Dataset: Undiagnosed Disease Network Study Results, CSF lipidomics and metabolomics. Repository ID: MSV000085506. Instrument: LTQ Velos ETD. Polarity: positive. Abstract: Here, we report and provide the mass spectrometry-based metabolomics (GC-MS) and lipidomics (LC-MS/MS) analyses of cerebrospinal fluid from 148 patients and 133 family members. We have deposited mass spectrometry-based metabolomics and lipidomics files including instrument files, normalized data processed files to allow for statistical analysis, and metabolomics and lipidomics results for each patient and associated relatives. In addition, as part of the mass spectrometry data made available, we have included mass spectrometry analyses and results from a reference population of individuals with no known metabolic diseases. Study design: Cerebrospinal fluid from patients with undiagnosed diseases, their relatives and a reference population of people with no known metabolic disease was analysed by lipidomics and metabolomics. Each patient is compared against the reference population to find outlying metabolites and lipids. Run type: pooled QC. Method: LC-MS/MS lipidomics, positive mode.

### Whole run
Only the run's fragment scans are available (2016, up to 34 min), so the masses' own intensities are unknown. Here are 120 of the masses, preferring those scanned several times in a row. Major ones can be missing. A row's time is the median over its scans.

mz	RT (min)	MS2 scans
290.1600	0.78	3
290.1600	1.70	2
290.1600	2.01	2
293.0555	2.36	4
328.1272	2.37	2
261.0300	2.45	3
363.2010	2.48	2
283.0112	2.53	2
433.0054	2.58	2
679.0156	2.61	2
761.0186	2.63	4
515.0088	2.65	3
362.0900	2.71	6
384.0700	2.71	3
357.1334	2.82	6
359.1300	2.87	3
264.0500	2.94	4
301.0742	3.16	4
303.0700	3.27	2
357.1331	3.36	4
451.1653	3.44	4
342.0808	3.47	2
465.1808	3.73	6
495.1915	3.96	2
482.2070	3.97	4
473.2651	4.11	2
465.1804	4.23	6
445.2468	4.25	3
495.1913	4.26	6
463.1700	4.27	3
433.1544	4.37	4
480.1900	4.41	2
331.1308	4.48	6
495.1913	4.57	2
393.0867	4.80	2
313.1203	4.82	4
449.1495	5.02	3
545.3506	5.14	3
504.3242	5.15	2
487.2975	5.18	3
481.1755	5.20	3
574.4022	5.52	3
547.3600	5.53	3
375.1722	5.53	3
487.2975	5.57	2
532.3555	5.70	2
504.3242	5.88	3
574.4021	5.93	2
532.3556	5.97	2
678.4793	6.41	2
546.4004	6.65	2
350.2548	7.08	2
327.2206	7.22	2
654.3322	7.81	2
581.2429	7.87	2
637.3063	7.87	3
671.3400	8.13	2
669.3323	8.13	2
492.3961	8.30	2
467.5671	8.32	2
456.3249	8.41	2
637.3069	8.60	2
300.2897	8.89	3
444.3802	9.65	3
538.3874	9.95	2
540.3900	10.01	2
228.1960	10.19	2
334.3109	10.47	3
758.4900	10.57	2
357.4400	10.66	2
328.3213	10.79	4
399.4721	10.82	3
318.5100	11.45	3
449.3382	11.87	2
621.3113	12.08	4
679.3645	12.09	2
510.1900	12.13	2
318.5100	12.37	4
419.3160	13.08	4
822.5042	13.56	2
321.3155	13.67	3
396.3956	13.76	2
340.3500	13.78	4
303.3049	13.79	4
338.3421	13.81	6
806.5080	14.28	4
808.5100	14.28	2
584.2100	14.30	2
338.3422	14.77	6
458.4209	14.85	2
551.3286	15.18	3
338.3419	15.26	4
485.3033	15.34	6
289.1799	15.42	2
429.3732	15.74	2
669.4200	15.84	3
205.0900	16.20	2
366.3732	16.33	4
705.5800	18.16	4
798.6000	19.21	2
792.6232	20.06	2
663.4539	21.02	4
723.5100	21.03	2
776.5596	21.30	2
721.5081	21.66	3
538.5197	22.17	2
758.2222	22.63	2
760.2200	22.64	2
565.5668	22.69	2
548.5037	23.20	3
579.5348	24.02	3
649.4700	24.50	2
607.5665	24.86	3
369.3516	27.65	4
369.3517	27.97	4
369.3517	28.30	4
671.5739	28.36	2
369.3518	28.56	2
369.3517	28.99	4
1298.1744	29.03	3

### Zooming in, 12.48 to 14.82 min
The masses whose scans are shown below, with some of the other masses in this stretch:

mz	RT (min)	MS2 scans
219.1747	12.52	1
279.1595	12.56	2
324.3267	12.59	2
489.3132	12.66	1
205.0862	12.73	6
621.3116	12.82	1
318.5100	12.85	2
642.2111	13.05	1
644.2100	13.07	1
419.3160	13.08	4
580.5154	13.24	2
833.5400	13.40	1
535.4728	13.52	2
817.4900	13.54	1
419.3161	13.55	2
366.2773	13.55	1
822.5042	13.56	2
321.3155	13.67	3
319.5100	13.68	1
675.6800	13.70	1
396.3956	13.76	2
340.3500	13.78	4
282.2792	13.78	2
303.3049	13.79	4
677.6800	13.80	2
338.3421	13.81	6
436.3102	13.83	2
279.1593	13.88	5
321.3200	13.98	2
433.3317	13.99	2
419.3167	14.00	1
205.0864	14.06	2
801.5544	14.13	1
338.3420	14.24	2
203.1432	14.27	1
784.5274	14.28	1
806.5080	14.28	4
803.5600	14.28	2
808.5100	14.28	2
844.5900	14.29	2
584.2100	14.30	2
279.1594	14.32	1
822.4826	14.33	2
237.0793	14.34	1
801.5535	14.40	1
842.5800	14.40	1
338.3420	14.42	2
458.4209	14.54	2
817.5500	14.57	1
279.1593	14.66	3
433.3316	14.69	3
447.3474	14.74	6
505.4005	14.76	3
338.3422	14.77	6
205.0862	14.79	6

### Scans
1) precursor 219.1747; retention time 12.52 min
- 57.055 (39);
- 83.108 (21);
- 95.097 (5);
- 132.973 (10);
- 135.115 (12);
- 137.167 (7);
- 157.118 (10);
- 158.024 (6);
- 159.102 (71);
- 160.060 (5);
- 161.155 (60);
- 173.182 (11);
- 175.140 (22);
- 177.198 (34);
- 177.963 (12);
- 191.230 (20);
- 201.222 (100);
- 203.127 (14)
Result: Tentative composition C15H23O+. A better scan would help confirm this.

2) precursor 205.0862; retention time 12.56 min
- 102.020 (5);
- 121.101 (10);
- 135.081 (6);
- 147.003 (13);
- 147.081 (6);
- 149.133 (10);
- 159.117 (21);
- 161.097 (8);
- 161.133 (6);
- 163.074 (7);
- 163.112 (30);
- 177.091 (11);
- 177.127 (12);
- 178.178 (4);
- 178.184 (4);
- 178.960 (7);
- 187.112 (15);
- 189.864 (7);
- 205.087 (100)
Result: Tentative composition C12H13O3+. A better scan would help confirm this.

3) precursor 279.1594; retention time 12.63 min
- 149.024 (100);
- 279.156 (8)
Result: Ion C16H23O4+, likely [M+H]+ of C16H22O4; structure open. (p = 0.90). Class: Benzene and substituted derivatives.
Peak formulas, by exact mass: 149.024 C8H5O3+

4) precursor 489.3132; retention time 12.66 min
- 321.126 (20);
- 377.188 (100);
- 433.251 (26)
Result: Ion C29H46O4P+, likely [M+H]+ of C29H45O4P; structure open. (p = 0.92).
Peak formulas, by exact mass: 433.251 C25H38O4P+ (C4H8 lost); 377.188 C21H30O4P+; 321.126 C17H22O4P+
Ranked candidates for C29H45O4P [M+H]+: bis(2,4-ditert-butylphenyl) methyl phosphate, COP(=O)(Oc1ccc(C(C)(C)C)cc1C(C)(C)C)Oc1ccc(C(C)(C)C)cc1C(C)(C)C: 0.37; none of these: 0.63

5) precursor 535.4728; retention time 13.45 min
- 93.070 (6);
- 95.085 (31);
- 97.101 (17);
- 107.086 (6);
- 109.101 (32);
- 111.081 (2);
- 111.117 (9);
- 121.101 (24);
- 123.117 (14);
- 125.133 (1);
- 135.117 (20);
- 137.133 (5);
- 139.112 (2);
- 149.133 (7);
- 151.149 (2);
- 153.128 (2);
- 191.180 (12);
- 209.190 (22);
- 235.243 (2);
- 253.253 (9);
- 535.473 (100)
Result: The ion is C34H63O4+. (p = 0.95). Class: Glycerolipids.
Peak formulas, by exact mass: 535.473 C34H63O4+ (precursor); 253.253 C17H33O+; 235.243 C17H31+; 209.190 C14H25O+; 191.180 C14H23+; 153.128 C10H17O+; 151.149 C11H19+; 149.133 C11H17+; 139.112 C9H15O+; 137.133 C10H17+; 135.117 C10H15+; 125.133 C9H17+; 123.117 C9H15+; 121.101 C9H13+; 111.117 C8H15+; 111.081 C7H11O+; 109.101 C8H13+; 107.086 C8H11+; 97.101 C7H13+; 95.085 C7H11+; 93.070 C7H9+

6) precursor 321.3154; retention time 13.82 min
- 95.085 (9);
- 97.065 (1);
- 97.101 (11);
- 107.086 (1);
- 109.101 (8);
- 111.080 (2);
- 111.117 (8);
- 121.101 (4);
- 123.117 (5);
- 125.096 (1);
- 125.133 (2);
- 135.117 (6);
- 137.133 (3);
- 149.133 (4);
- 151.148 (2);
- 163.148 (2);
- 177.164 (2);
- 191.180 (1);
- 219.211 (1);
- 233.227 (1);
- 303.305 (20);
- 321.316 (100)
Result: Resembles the [M+H-H2O]+ spectrum of Lactobacillic acid (CCCCCCC1CC1CCCCCCCCCC(=O)O, m/z 279.2682); the precursor differs by +C3H6. Ion formula C22H41O+.
Peak formulas, by exact mass: 321.316 C22H41O+ (precursor); 303.305 C22H39+ (H2O lost); 233.227 C17H29+ (C5H12O lost); 219.211 C16H27+; 191.180 C14H23+; 177.164 C13H21+; 163.148 C12H19+; 151.148 C11H19+; 149.133 C11H17+; 137.133 C10H17+; 135.117 C10H15+; 125.133 C9H17+; 125.096 C8H13O+; 123.117 C9H15+; 121.101 C9H13+; 111.117 C8H15+; 111.080 C7H11O+; 109.101 C8H13+; 107.086 C8H11+; 97.101 C7H13+; 97.065 C6H9O+; 95.085 C7H11+

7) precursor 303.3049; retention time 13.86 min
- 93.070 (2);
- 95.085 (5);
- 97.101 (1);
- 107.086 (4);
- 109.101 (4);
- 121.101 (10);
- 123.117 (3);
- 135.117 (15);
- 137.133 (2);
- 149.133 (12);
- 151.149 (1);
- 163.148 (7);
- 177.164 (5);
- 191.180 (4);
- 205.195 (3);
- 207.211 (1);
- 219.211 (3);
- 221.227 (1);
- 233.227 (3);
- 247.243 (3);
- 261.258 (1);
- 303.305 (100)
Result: The ion is C22H39+. Possibly formed in the source. (p = 1.00).
Peak formulas, by exact mass: 303.305 C22H39+ (precursor); 261.258 C19H33+ (C3H6 lost); 247.243 C18H31+ (C4H8 lost); 233.227 C17H29+ (C5H10 lost); 221.227 C16H29+ (C6H10 lost); 219.211 C16H27+ (C6H12 lost); 207.211 C15H27+ (C7H12 lost); 205.195 C15H25+ (C7H14 lost); 191.180 C14H23+; 177.164 C13H21+; 163.148 C12H19+; 151.149 C11H19+; 149.133 C11H17+; 137.133 C10H17+; 135.117 C10H15+; 123.117 C9H15+; 121.101 C9H13+; 109.101 C8H13+; 107.086 C8H11+; 97.101 C7H13+; 95.085 C7H11+; 93.070 C7H9+

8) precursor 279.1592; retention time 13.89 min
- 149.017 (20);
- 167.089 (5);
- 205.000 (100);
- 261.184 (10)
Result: The ion is C16H23O4+. A better scan would help confirm this. Much of the strong signal is not assigned to this ion.

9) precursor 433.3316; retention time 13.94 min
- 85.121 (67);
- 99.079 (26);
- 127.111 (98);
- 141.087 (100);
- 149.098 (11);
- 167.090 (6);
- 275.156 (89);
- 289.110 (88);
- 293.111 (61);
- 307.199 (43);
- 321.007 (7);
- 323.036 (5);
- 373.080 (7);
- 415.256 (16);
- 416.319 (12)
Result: Tentative composition C27H45O4+. Much of the strong signal is not assigned to this ion.

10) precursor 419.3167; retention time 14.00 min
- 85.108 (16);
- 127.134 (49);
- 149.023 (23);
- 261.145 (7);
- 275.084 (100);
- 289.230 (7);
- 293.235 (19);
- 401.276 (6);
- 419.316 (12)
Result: Tentative composition C26H43O4+. A better scan would help confirm this. Much of the strong signal is not assigned to this ion.

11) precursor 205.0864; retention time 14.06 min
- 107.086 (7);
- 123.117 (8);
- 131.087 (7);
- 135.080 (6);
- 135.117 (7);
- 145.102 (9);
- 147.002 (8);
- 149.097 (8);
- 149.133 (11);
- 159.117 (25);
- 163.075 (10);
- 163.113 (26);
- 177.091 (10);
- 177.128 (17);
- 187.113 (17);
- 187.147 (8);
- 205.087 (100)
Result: The ion is C12H13O3+. A better scan would help confirm this.

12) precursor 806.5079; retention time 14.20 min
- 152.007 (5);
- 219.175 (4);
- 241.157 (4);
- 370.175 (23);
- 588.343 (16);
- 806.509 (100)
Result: Tentatively CC(C)Cc1cc(Cn2c(=O)n(Cc3cc(CC(C)C)c(O)c(C(C)(C)C)c3)c(=O)n(Cc3cc(CC(C)C)c(O)c(C(C)(C)C)c3)c2=O)cc(C(C)(C)C)c1O or a related isomer (C48H69N3O6, [M+Na]+). (p = 0.51). Class: Benzene and substituted derivatives.
Peak formulas, by exact mass: 806.509 C48H69N3NaO6+ (precursor); 370.175 C18H25N3NaO4+; 241.157 C15H22NaO+; 219.175 C15H23O+; 152.007 C3H3N3NaO3+

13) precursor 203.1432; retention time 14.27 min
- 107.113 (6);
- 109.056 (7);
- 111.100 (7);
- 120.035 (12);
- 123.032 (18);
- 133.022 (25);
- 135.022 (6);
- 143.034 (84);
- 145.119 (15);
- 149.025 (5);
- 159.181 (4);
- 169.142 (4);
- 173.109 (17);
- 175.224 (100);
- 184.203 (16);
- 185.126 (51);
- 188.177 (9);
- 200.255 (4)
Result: Tentative composition C14H19O+. A better scan would help confirm this.

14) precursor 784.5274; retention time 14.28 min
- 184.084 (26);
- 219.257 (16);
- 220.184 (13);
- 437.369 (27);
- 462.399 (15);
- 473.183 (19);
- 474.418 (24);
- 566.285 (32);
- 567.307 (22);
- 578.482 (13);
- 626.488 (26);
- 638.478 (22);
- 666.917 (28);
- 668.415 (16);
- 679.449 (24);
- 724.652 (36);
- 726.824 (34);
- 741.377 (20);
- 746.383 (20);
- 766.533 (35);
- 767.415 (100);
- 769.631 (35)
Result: Comes out with scan 12, and together they fit one molecule, C48H69N3O6, as [M+Na]+ there and [M+H]+ here. So this ion is probably C48H70N3O6+.

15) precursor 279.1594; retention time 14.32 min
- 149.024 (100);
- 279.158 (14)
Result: Tentatively Dibutyl phthalate, CCCCOC(=O)c1ccccc1C(=O)OCCCC or a related isomer (C16H22O4, [M+H]+). (p = 0.52). Class: Benzene and substituted derivatives.
Peak formulas, by exact mass: 279.158 C16H23O4+ (precursor); 149.024 C8H5O3+

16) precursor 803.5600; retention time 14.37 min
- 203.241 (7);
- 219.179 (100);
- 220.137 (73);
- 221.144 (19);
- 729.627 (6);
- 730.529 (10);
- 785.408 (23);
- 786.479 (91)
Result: Tentative composition C48H73N4O6+. What was isolated is the M+2 isotope of that ion.

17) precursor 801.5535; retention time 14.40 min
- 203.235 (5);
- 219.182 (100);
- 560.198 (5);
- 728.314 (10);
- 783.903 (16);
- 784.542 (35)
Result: Tentatively Irganox 3114, CC(C)(C)c1cc(Cn2c(=O)n(Cc3cc(C(C)(C)C)c(O)c(C(C)(C)C)c3)c(=O)n(Cc3cc(C(C)(C)C)c(O)c(C(C)(C)C)c3)c2=O)cc(C(C)(C)C)c1O (C48H69N3O6, [M+NH4]+). A better scan would help confirm this. (p = 0.57).
Peak formulas, by exact mass: 219.182 C9H23N4O2+
Ranked candidates for C48H69N3O6 [M+NH4]+: Irganox 3114, CC(C)(C)c1cc(Cn2c(=O)n(Cc3cc(C(C)(C)C)c(O)c(C(C)(C)C)c3)c(=O)n(Cc3cc(C(C)(C)C)c(O)c(C(C)(C)C)c3)c2=O)cc(C(C)(C)C)c1O: 0.57; none of these: 0.43

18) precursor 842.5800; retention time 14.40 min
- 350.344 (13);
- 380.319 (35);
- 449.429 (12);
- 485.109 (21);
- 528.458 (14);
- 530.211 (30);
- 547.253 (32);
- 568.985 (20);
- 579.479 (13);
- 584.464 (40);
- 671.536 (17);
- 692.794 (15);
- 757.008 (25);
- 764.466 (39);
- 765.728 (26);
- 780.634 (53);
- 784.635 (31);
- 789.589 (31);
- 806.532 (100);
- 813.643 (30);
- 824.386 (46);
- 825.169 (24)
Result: Tentative composition C50H76N5O6+. Another ion of the same compound would help confirm this.

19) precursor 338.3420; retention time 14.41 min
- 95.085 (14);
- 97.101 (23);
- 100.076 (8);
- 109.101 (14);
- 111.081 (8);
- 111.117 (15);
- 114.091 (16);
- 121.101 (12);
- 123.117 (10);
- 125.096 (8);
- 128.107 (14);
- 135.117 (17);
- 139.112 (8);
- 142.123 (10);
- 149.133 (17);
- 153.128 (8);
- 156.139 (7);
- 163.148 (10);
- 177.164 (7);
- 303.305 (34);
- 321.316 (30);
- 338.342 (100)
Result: Ion C22H44NO+, likely [M+H]+ of C22H43NO; structure open. (p = 0.97). Class: Fatty Acyls.
Peak formulas, by exact mass: 338.342 C22H44NO+ (precursor); 321.316 C22H41O+ (NH3 lost); 303.305 C22H39+ (H2O + NH3 lost); 177.164 C13H21+; 163.148 C12H19+; 156.139 C9H18NO+; 153.128 C10H17O+; 149.133 C11H17+; 142.123 C8H16NO+; 139.112 C9H15O+; 135.117 C10H15+; 128.107 C7H14NO+; 125.096 C8H13O+; 123.117 C9H15+; 121.101 C9H13+; 114.091 C6H12NO+; 111.117 C8H15+; 111.081 C7H11O+; 109.101 C8H13+; 100.076 C5H10NO+; 97.101 C7H13+; 95.085 C7H11+

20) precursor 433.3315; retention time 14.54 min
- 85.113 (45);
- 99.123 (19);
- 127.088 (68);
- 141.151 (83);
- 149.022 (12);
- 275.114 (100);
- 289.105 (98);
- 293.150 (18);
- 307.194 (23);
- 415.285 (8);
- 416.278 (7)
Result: Tentative composition C27H45O4+. A better scan would help confirm this. Much of the strong signal is not assigned to this ion.

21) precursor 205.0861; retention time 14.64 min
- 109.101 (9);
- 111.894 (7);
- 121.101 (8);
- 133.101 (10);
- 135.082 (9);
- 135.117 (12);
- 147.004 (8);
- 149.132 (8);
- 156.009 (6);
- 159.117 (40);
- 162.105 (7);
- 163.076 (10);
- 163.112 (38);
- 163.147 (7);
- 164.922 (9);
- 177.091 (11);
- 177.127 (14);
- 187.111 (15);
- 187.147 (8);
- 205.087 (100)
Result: Tentative composition C12H13O3+. A better scan would help confirm this.

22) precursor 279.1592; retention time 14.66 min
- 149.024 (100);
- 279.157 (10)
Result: Ion C16H23O4+, likely [M+H]+ of C16H22O4; structure open. (p = 0.84). Class: Benzene and substituted derivatives.
Peak formulas, by exact mass: 279.157 C16H23O4+ (precursor); 149.024 C8H5O3+
Ranked candidates for C16H22O4 [M+H]+: Octyl hydrogen phthalate, CCCCCCCCOC(=O)c1ccccc1C(=O)O: 0.32; Dibutyl phthalate, CCCCOC(=O)c1ccccc1C(=O)OCCCC: 0.07; Diisobutyl phthalate, CC(C)COC(=O)c1ccccc1C(=O)OCC(C)C: 0.06; none of these: 0.55

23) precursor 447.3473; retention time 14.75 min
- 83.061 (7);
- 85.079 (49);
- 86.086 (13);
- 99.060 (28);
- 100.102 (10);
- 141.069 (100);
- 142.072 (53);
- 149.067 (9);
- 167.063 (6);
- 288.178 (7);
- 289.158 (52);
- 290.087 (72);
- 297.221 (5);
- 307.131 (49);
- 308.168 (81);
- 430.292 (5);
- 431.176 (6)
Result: Tentative composition C28H47O4+. Much of the strong signal is not assigned to this ion.

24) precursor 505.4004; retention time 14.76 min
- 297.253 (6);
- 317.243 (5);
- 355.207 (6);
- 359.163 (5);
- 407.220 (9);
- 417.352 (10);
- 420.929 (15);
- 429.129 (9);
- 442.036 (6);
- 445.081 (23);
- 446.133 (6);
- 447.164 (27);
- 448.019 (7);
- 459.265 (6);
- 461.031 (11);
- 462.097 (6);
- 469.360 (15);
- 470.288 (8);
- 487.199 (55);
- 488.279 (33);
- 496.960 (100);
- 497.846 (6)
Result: Tentative composition C30H53N2O4+. A better scan would help confirm this. Much of the strong signal is not assigned to this ion.

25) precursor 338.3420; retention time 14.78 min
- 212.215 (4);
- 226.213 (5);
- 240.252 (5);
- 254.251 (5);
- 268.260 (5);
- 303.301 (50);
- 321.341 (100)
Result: Tentative composition C22H44NO+. (p = 0.87)

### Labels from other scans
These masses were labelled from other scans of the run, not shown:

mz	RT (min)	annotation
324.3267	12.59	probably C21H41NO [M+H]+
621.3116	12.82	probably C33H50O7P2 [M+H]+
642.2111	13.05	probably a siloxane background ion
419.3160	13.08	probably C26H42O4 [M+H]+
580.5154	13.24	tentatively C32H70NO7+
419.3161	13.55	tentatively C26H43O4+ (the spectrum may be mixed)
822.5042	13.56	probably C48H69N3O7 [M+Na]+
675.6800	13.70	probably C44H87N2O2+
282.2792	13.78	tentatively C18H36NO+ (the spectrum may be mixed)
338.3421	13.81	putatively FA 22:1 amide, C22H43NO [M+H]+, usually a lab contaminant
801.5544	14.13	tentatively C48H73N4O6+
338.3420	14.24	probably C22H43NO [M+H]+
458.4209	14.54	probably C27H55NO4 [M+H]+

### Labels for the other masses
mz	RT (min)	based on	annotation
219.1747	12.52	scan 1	tentatively C15H23O+
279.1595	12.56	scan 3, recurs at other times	probably C16H22O4 [M+H]+ (perhaps background, or a peak's tail)
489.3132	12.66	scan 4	probably C29H45O4P [M+H]+
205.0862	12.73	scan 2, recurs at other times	tentatively C12H13O3+ (perhaps background, or a peak's tail)
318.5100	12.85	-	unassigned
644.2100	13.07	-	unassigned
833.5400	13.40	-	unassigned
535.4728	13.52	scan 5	C34H63O4+
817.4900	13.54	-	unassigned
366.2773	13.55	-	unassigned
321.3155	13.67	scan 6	C22H41O+
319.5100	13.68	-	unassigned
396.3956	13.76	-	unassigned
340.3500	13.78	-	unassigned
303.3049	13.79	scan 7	C22H39+
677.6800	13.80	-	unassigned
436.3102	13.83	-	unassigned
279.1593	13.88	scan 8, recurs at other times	probably C16H23O4+ (the spectrum may be mixed) (perhaps background, or a peak's tail)
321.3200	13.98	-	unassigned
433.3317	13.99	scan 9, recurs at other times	tentatively C27H45O4+ (the spectrum may be mixed) (perhaps background, or a peak's tail)
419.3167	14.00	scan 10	tentatively C26H43O4+ (the spectrum may be mixed)
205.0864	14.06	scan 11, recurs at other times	probably C12H13O3+ (perhaps background, or a peak's tail)
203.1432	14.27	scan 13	tentatively C14H19O+
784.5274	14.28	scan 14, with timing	probably [M+H]+ of the molecule that gives 806.5080 (C48H69N3O6), usually a lab contaminant
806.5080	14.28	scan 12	tentatively CC(C)Cc1cc(Cn2c(=O)n(Cc3cc(CC(C)C)c(O)c(C(C)(C)C)c3)c(=O)n(Cc3cc(CC(C)C)c(O)c(C(C)(C)C)c3)c2=O)cc(C(C)(C)C)c1O or an isomer, C48H69N3O6 [M+Na]+, usually a lab contaminant
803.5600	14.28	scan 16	perhaps an isotope peak of C48H73N4O6+
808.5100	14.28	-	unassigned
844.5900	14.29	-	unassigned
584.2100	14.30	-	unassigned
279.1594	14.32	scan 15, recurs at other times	tentatively Dibutyl phthalate or an isomer, C16H22O4 [M+H]+, usually a lab contaminant (perhaps background, or a peak's tail)
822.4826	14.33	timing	probably [M+K]+ of the molecule that gives 801.5535 (tentatively Irganox 3114), usually a lab contaminant
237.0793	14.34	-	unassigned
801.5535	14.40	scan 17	tentatively Irganox 3114, C48H69N3O6 [M+NH4]+, usually a lab contaminant
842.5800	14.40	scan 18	tentatively C50H76N5O6+
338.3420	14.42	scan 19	probably C22H43NO [M+H]+
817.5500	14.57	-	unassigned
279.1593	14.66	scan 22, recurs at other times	probably C16H22O4 [M+H]+ (perhaps background, or a peak's tail)
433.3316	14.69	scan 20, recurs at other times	tentatively C27H45O4+ (the spectrum may be mixed) (perhaps background, or a peak's tail)
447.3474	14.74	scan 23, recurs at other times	tentatively C28H47O4+ (the spectrum may be mixed) (perhaps background, or a peak's tail)
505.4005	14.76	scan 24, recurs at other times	tentatively C30H53N2O4+ (the spectrum may be mixed) (perhaps background, or a peak's tail)
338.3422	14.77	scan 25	tentatively C22H44NO+
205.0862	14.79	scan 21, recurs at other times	tentatively C12H13O3+ (perhaps background, or a peak's tail)

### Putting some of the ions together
- At 14.28 min, 2 masses probably come from one molecule, tentatively CC(C)Cc1cc(Cn2c(=O)n(Cc3cc(CC(C)C)c(O)c(C(C)(C)C)c3)c(=O)n(Cc3cc(CC(C)C)c(O)c(C(C)(C)C)c3)c2=O)cc(C(C)(C)C)c1O or an isomer (C48H69N3O6), usually a lab contaminant: 806.5080 [M+Na]+ and 784.5274 [M+H]+.
- At 14.40 min, 2 masses probably come from one molecule, tentatively Irganox 3114 (C48H69N3O6), usually a lab contaminant: 801.5535 [M+NH4]+ and 822.4826 [M+K]+.